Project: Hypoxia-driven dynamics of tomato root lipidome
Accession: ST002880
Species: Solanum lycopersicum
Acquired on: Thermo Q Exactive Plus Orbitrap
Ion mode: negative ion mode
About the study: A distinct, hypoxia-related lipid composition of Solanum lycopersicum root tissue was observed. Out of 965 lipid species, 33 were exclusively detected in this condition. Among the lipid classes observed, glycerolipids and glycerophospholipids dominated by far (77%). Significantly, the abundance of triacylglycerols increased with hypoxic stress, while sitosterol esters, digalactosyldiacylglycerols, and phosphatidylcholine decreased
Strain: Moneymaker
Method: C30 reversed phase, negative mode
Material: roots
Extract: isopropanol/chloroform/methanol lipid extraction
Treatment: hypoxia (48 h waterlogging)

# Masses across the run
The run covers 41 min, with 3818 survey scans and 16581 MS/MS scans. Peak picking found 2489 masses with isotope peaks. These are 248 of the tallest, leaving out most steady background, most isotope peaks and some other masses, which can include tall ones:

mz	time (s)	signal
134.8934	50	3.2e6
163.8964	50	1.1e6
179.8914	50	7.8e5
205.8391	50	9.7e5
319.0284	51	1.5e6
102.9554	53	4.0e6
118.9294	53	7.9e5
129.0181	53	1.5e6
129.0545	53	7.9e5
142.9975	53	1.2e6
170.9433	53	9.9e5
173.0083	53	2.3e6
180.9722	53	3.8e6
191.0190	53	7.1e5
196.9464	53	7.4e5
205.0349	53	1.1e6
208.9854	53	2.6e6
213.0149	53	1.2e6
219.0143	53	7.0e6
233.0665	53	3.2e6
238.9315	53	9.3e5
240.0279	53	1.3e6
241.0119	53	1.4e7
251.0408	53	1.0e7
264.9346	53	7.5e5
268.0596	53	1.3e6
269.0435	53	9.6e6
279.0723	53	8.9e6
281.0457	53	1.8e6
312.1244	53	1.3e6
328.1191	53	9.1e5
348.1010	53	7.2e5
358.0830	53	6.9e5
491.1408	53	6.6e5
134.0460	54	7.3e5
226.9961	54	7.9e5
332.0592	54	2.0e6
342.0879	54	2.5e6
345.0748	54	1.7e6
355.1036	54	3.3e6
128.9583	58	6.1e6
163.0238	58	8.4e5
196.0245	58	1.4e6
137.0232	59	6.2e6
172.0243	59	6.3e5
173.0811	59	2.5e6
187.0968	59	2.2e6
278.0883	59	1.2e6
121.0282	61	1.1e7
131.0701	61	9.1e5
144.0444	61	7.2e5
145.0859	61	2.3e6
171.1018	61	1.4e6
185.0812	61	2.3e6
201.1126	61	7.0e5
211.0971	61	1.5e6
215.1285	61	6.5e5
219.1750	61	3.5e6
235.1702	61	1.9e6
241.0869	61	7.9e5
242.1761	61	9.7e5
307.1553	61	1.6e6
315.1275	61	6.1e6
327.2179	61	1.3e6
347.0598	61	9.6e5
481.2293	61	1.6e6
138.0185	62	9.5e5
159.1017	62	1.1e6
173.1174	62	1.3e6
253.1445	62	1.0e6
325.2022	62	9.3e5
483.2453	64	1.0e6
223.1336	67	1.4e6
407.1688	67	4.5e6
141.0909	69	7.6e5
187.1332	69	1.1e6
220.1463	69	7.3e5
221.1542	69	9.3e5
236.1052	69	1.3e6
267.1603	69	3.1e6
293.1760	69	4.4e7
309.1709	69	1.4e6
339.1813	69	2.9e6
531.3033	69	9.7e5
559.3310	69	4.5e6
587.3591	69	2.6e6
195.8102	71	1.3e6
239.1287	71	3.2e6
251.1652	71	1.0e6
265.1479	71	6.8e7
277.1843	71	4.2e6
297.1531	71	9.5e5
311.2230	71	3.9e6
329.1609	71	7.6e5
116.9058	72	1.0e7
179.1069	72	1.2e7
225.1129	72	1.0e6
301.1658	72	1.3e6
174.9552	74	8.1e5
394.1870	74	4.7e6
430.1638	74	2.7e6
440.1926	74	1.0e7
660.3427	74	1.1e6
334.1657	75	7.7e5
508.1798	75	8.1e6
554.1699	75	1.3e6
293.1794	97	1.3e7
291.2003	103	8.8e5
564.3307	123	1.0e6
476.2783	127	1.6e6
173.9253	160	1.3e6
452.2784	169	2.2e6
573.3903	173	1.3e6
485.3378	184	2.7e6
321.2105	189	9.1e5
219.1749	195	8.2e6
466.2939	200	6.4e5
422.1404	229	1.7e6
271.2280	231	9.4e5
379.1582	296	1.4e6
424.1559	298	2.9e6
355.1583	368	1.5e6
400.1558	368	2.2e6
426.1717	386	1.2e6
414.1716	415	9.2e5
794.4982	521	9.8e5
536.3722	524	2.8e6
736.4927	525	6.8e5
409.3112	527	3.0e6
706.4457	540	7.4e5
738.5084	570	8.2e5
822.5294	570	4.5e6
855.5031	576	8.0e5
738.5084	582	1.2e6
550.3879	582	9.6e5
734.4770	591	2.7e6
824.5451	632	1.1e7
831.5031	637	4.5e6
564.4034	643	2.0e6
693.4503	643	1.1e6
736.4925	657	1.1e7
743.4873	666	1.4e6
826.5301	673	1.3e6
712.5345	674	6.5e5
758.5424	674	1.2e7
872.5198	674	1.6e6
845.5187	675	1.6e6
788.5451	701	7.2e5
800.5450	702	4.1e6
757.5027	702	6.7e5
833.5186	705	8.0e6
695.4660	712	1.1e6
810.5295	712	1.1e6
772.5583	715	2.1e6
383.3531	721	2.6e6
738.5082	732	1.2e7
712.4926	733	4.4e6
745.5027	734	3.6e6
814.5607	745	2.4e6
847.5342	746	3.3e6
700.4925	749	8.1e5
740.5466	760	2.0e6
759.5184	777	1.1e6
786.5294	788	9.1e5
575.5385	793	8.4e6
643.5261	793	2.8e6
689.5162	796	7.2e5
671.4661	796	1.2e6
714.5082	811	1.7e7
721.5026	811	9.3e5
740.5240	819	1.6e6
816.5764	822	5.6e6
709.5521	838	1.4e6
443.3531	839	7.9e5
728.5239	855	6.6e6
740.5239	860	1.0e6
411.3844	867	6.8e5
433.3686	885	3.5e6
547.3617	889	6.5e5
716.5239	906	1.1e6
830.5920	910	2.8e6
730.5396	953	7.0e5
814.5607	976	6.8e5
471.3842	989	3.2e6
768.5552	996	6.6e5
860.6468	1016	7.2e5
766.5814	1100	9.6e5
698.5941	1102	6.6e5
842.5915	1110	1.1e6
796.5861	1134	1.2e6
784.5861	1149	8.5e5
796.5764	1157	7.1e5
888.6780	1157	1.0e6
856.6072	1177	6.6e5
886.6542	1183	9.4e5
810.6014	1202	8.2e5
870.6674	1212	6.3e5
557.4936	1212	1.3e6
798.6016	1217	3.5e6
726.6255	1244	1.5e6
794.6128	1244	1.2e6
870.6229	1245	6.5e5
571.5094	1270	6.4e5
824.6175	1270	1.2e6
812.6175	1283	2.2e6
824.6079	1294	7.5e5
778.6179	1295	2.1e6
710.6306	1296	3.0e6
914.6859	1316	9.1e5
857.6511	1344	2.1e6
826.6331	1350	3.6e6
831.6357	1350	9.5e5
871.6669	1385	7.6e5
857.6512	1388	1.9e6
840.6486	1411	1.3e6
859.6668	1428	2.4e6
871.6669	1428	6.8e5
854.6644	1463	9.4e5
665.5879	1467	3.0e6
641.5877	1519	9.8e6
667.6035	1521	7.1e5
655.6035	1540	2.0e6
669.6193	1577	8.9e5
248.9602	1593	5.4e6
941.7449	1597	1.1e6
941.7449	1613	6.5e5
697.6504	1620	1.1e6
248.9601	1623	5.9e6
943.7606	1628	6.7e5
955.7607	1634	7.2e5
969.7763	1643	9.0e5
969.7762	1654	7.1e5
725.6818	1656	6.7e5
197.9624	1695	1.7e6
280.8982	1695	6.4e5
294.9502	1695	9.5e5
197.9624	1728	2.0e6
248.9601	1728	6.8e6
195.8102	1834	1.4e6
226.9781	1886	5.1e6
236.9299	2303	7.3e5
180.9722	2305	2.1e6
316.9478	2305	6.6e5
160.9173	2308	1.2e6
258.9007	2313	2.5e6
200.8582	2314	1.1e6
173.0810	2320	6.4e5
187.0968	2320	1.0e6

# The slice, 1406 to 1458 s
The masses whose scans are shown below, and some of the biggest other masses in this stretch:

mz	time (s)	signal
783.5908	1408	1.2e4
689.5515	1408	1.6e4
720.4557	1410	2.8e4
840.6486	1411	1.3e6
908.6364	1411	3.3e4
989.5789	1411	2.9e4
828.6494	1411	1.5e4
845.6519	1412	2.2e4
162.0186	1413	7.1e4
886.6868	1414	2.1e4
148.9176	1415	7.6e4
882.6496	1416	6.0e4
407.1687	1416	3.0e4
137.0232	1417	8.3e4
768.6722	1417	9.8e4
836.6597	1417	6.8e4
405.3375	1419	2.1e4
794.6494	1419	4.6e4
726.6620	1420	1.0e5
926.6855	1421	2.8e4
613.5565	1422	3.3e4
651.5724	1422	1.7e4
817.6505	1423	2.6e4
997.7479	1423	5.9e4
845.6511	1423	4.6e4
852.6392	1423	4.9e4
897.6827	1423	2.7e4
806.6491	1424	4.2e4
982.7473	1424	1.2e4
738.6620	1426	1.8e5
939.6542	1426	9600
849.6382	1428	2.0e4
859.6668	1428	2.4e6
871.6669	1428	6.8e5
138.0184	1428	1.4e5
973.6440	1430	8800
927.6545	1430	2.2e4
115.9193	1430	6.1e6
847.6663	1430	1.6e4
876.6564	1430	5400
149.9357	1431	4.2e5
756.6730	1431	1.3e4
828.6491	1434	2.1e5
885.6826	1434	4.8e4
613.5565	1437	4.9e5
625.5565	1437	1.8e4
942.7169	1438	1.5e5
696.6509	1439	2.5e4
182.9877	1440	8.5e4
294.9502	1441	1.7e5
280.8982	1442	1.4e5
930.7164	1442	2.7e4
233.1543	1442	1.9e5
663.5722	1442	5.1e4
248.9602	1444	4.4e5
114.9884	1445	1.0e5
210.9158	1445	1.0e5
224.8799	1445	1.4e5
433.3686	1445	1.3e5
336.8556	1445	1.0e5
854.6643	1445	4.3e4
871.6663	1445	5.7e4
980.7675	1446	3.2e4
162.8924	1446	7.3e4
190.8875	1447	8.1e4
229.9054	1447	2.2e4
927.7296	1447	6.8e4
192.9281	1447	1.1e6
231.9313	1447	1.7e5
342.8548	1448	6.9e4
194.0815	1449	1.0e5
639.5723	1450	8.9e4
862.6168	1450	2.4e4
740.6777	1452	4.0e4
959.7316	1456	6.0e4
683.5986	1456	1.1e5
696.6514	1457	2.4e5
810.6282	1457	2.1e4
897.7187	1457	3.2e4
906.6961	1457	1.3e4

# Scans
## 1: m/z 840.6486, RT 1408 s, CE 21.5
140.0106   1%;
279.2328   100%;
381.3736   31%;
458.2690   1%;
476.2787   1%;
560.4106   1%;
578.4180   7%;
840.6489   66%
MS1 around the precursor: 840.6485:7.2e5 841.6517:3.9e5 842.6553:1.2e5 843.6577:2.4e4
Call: [M-H]- of PE 18:2_25:0, C48H92NO8P (rule-based lipid annotation). Chain lengths come from the fragments; sn-positions and double-bond positions are open.
Annotated peaks: 279.2328: C18H31O2- | 381.3736: C25H49O2- | 578.4180: C30H61NO7P- | 840.6489: C48H91NO8P- precursor

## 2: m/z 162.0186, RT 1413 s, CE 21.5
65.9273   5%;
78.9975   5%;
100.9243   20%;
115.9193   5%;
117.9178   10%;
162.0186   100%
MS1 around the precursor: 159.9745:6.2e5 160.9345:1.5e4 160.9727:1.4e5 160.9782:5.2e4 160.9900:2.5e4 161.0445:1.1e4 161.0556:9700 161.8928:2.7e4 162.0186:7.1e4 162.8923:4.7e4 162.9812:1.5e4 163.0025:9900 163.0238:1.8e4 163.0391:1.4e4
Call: Likely inorganic or metal-containing ion. Estimated probability 0.65.

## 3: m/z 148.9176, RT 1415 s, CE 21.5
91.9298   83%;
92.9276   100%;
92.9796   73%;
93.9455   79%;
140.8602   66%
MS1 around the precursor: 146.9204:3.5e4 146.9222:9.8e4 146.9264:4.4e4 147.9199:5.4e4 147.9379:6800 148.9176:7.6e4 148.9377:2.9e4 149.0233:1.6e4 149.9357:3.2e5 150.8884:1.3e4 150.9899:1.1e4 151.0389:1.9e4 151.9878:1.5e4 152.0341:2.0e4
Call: Likely inorganic or metal-containing ion. Estimated probability 0.65.

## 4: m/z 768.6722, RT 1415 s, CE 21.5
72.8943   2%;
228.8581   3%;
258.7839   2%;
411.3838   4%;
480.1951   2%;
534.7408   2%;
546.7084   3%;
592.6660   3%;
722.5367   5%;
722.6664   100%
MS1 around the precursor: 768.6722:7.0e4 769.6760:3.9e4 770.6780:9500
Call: The ion is C46H90NO7-. A better scan would help confirm this. Estimated probability 0.95.
Annotated peaks: 722.6664: C45H88NO5- (loss of CH2O2)

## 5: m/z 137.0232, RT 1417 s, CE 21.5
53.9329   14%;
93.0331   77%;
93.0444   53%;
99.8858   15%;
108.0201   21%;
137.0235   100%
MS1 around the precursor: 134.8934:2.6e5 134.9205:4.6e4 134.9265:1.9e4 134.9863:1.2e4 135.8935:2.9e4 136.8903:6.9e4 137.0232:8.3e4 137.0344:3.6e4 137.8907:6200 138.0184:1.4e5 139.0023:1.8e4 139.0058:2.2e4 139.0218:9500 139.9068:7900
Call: Neutral losses: CO2 to 93.0331. No formula scored well. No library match. The spectrum may be mixed.

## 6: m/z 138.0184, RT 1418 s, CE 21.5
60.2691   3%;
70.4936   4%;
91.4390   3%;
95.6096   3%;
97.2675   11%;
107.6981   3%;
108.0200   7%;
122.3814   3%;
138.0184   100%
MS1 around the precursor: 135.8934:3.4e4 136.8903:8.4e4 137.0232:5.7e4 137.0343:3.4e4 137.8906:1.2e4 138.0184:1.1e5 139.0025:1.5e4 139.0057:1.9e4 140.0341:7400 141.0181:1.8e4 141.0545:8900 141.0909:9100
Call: Likely inorganic or metal-containing ion. A better scan would help confirm this. Estimated probability 0.78.

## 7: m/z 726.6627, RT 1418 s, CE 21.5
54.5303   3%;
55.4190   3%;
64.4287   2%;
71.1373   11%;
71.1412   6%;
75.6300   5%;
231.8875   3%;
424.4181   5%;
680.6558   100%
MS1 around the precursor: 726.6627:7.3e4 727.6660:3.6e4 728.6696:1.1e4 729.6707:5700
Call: The ion is C44H88NO6-. Estimated probability 0.95. Likely class: Sphingolipids.
Annotated peaks: 680.6558: C43H86NO4- (loss of CH2O2)

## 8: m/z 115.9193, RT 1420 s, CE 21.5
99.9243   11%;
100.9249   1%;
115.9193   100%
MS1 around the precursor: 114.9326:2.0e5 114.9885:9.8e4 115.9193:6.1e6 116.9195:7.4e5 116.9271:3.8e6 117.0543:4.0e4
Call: Likely inorganic or metal-containing ion. A better scan would help confirm this. Estimated probability 0.78.

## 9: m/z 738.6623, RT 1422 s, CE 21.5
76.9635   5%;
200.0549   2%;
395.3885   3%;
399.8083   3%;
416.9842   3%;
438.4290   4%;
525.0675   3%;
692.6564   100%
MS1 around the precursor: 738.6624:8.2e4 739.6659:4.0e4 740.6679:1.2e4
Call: The ion is C45H88NO6-. Estimated probability 1.00.
Annotated peaks: 692.6564: C44H86NO4- (loss of CH2O2)

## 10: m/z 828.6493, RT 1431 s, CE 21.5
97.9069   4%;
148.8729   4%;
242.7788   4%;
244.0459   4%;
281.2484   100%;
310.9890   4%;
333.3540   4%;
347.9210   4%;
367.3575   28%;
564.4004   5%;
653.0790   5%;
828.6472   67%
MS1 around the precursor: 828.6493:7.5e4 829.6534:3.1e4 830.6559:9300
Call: C47H91NO8P-; most likely C47H92NO8P as [M-H]-. No structure assigned. Estimated probability 0.98.
Annotated peaks: 281.2484: C18H33O2- | 367.3575: C24H47O2- | 828.6472: C47H91NO8P- precursor

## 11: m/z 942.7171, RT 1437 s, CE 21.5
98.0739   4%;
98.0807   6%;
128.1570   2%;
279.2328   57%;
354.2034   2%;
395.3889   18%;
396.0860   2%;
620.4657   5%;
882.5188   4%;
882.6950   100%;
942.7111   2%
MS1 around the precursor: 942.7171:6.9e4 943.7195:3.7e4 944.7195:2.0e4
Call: Lipid: PC 18:2_26:0 (C52H100NO8P, [M+HCOO]-).
Annotated peaks: 279.2328: C18H31O2- | 395.3889: C26H51O2- | 620.4657: C33H67NO7P- | 882.6950: C51H97NO8P- (loss of C2H4O2) | 942.7111: C53H101NO10P- precursor

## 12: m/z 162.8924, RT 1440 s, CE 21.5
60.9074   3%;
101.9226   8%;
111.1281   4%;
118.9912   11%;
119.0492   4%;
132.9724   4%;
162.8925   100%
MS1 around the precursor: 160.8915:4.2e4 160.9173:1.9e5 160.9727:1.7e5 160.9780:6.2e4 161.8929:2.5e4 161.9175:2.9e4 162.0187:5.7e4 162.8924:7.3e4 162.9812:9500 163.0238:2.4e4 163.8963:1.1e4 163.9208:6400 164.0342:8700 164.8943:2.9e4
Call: Likely inorganic or metal-containing ion. A better scan would help confirm this. Estimated probability 0.78.

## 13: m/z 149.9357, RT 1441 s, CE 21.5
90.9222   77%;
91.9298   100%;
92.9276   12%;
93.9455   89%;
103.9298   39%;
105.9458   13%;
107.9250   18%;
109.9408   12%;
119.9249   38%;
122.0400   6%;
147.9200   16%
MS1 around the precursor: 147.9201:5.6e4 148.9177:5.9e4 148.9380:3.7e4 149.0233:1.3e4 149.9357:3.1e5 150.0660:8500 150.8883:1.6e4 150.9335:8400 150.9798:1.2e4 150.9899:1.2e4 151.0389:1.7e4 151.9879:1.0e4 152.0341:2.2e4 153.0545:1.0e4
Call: Likely inorganic or metal-containing ion. Estimated probability 0.80.

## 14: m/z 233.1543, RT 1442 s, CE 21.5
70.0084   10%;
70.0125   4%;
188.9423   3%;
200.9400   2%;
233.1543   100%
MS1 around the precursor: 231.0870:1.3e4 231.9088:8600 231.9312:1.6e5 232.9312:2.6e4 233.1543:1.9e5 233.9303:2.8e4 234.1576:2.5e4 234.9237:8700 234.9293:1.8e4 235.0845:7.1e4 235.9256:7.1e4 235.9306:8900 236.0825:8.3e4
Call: Likely inorganic or metal-containing ion. A better scan would help confirm this. Estimated probability 0.78.

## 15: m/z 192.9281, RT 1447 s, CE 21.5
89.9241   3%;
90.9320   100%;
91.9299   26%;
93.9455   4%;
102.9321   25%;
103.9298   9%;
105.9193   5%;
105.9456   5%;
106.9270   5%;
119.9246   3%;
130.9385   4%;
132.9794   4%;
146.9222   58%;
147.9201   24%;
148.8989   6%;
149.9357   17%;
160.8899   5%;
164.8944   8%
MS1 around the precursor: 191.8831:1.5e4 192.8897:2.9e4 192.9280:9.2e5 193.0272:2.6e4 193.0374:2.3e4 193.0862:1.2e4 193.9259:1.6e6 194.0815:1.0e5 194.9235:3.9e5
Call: Likely inorganic or metal-containing ion. Estimated probability 0.80.

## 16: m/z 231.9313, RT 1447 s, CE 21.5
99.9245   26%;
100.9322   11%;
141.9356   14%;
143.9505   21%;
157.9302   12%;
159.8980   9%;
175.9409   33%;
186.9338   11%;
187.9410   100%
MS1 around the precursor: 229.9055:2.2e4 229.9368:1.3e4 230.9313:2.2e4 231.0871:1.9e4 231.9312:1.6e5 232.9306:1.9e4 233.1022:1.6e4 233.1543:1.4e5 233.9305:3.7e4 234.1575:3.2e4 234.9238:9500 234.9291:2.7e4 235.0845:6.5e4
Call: Likely inorganic or metal-containing ion. Estimated probability 0.80.

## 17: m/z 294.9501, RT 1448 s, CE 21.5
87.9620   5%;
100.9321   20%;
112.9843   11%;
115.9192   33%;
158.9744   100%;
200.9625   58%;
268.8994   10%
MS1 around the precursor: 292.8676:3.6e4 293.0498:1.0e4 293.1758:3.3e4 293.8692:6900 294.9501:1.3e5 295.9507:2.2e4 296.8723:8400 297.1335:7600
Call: Likely inorganic or metal-containing ion. Estimated probability 0.80.

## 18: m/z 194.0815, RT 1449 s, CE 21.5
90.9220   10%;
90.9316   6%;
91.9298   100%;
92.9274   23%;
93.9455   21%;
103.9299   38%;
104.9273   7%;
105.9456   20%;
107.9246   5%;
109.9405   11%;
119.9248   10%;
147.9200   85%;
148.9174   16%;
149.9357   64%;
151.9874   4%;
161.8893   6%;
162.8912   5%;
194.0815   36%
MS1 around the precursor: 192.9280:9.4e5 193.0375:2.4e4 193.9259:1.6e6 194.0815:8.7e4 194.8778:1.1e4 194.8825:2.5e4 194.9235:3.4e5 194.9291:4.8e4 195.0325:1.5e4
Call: Likely inorganic or metal-containing ion. Estimated probability 0.80. The spectrum may be mixed.

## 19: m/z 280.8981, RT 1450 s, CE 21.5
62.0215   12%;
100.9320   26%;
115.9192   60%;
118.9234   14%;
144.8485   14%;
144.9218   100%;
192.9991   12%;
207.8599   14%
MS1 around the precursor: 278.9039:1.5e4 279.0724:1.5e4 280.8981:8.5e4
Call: Likely inorganic or metal-containing ion. Estimated probability 0.80.

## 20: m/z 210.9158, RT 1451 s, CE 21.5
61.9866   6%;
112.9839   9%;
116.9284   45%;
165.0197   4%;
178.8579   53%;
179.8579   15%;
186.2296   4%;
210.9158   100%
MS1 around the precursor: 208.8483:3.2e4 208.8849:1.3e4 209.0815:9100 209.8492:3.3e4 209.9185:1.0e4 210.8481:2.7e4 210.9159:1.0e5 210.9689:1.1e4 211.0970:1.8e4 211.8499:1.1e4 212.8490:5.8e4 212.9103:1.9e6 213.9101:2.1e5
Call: Likely inorganic or metal-containing ion. Estimated probability 0.80.

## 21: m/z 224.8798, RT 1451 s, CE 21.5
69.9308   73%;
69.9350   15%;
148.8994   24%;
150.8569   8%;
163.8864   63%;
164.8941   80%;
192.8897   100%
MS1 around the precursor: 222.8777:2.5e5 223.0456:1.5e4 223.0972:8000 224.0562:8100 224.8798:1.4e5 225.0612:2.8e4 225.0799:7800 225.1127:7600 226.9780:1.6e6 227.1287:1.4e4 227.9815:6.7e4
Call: Likely inorganic or metal-containing ion. Estimated probability 0.80.

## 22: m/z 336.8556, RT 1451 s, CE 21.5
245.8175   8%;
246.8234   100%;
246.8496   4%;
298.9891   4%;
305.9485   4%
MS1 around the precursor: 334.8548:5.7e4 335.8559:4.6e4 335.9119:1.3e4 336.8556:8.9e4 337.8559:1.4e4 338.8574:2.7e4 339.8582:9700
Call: Likely inorganic or metal-containing ion. A better scan would help confirm this. Estimated probability 0.78.

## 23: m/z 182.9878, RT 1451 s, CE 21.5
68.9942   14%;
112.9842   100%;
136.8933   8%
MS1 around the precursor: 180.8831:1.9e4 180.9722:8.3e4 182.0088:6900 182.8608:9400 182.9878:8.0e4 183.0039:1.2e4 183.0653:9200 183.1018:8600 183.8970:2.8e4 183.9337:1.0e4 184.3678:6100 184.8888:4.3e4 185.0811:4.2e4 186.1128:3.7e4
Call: Likely inorganic or metal-containing ion. Estimated probability 0.80.

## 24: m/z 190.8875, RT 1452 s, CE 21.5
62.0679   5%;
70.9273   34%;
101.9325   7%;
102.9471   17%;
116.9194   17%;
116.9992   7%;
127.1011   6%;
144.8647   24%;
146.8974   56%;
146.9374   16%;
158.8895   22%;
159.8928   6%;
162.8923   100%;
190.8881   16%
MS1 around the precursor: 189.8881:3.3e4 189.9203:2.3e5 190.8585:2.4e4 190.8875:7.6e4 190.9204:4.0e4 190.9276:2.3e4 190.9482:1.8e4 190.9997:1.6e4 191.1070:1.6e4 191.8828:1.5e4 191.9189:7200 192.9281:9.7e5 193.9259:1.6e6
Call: Likely inorganic or metal-containing ion. Estimated probability 0.80. The spectrum may be mixed.

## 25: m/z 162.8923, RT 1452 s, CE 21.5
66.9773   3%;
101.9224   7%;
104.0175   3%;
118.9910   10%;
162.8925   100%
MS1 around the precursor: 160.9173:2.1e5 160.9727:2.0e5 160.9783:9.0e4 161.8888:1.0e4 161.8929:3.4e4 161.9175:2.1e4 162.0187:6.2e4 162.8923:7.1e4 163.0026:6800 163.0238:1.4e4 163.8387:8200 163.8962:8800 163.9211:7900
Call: Likely inorganic or metal-containing ion. A better scan would help confirm this. Estimated probability 0.78.

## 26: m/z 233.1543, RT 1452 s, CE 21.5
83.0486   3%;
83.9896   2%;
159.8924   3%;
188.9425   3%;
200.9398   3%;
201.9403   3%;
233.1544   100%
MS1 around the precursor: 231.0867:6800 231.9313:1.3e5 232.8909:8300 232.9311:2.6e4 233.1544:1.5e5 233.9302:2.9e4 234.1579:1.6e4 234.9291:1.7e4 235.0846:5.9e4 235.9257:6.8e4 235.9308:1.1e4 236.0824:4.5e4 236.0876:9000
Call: Likely inorganic or metal-containing ion. Estimated probability 0.80.

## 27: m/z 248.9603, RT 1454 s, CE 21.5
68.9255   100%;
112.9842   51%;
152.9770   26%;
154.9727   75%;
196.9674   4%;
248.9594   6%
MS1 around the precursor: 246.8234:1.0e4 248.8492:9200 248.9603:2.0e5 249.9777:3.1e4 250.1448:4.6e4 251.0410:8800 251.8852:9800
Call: Likely inorganic or metal-containing ion. Estimated probability 0.80.

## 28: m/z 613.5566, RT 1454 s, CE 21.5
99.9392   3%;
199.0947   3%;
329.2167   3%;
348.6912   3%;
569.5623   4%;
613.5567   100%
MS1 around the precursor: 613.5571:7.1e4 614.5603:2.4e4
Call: Likely inorganic or metal-containing ion. Estimated probability 0.65.

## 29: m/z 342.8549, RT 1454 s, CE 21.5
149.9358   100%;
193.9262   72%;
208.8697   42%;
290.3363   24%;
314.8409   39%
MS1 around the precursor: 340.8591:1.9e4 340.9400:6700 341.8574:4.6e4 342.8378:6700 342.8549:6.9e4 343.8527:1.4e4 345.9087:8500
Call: Likely inorganic or metal-containing ion. Estimated probability 0.65.

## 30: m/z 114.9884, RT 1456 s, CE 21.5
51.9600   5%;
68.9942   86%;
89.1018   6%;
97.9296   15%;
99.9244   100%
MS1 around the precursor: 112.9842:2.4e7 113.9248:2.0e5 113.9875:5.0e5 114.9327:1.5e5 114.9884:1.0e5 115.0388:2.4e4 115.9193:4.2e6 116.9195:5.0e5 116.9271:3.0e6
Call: Likely inorganic or metal-containing ion. A better scan would help confirm this. Estimated probability 0.78. The spectrum may be mixed.

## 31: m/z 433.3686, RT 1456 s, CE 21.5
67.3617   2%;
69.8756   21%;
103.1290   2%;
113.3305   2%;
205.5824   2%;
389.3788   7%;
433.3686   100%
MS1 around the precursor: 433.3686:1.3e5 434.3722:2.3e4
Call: The ion is C28H49O3-. A better scan would help confirm this.

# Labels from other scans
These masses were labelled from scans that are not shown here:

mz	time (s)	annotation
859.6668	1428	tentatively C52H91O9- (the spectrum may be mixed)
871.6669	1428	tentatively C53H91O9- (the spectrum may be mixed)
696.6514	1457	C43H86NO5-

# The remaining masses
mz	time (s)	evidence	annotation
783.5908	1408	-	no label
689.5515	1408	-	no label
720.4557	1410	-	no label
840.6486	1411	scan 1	PE 18:2_25:0, C48H92NO8P [M-H]-
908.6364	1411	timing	probably [M-H+HCOONa]- of the molecule that gives 840.6486 (PE 18:2_25:0)
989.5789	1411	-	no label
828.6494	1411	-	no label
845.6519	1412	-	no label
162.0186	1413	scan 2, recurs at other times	probably an inorganic or metal-containing ion (perhaps background, or a peak's tail)
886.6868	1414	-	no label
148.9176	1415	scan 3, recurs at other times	probably an inorganic or metal-containing ion (perhaps background, or a peak's tail)
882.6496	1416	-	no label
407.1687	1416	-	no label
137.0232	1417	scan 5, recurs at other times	no label (perhaps background, or a peak's tail)
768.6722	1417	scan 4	probably C46H90NO7-
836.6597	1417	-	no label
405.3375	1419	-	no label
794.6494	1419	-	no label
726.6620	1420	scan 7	C44H88NO6-
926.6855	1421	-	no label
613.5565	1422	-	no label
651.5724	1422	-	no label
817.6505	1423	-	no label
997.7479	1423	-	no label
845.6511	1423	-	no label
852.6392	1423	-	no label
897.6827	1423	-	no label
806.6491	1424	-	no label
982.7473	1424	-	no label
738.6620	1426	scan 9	C45H88NO6-
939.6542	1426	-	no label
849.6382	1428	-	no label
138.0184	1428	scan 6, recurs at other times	probably an inorganic or metal-containing ion (perhaps background, or a peak's tail)
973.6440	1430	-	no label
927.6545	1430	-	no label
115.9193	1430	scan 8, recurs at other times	probably an inorganic or metal-containing ion (perhaps background, or a peak's tail)
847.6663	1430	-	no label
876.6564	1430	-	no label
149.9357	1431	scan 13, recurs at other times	probably an inorganic or metal-containing ion (perhaps background, or a peak's tail)
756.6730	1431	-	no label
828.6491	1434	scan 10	probably C47H92NO8P [M-H]-
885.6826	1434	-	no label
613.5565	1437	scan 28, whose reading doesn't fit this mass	no label
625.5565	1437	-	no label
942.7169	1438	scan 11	PC 18:2_26:0, C52H100NO8P [M+HCOO]-
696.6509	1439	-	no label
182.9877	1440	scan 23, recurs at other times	probably an inorganic or metal-containing ion (perhaps background, or a peak's tail)
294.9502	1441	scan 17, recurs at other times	probably an inorganic or metal-containing ion (perhaps background, or a peak's tail)
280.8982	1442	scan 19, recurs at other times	probably an inorganic or metal-containing ion (perhaps background, or a peak's tail)
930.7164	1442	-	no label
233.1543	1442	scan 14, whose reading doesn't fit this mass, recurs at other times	no label (perhaps background, or a peak's tail)
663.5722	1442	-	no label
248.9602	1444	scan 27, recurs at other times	probably an inorganic or metal-containing ion (perhaps background, or a peak's tail)
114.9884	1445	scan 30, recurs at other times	probably an inorganic or metal-containing ion (perhaps background, or a peak's tail)
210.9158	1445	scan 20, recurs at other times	probably an inorganic or metal-containing ion (perhaps background, or a peak's tail)
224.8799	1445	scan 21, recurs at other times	probably an inorganic or metal-containing ion (perhaps background, or a peak's tail)
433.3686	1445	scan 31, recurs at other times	probably C28H49O3- (perhaps background, or a peak's tail)
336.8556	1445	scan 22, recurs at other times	probably an inorganic or metal-containing ion (perhaps background, or a peak's tail)
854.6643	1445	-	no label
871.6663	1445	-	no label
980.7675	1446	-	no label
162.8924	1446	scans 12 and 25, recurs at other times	probably an inorganic or metal-containing ion (perhaps background, or a peak's tail)
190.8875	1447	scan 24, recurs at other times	probably an inorganic or metal-containing ion (perhaps background, or a peak's tail)
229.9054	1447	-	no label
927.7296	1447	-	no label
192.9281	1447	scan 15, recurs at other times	probably an inorganic or metal-containing ion (perhaps background, or a peak's tail)
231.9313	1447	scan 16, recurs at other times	probably an inorganic or metal-containing ion (perhaps background, or a peak's tail)
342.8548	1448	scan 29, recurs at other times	probably an inorganic or metal-containing ion (perhaps background, or a peak's tail)
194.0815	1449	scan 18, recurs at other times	probably an inorganic or metal-containing ion (perhaps background, or a peak's tail)
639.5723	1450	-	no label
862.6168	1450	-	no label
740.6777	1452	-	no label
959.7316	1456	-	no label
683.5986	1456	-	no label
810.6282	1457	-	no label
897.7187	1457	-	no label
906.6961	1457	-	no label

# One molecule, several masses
- At 1411 s, 2 masses probably come from one molecule, PE 18:2_25:0 (C48H92NO8P): 840.6486 [M-H]- and 908.6364 [M-H+HCOONa]-.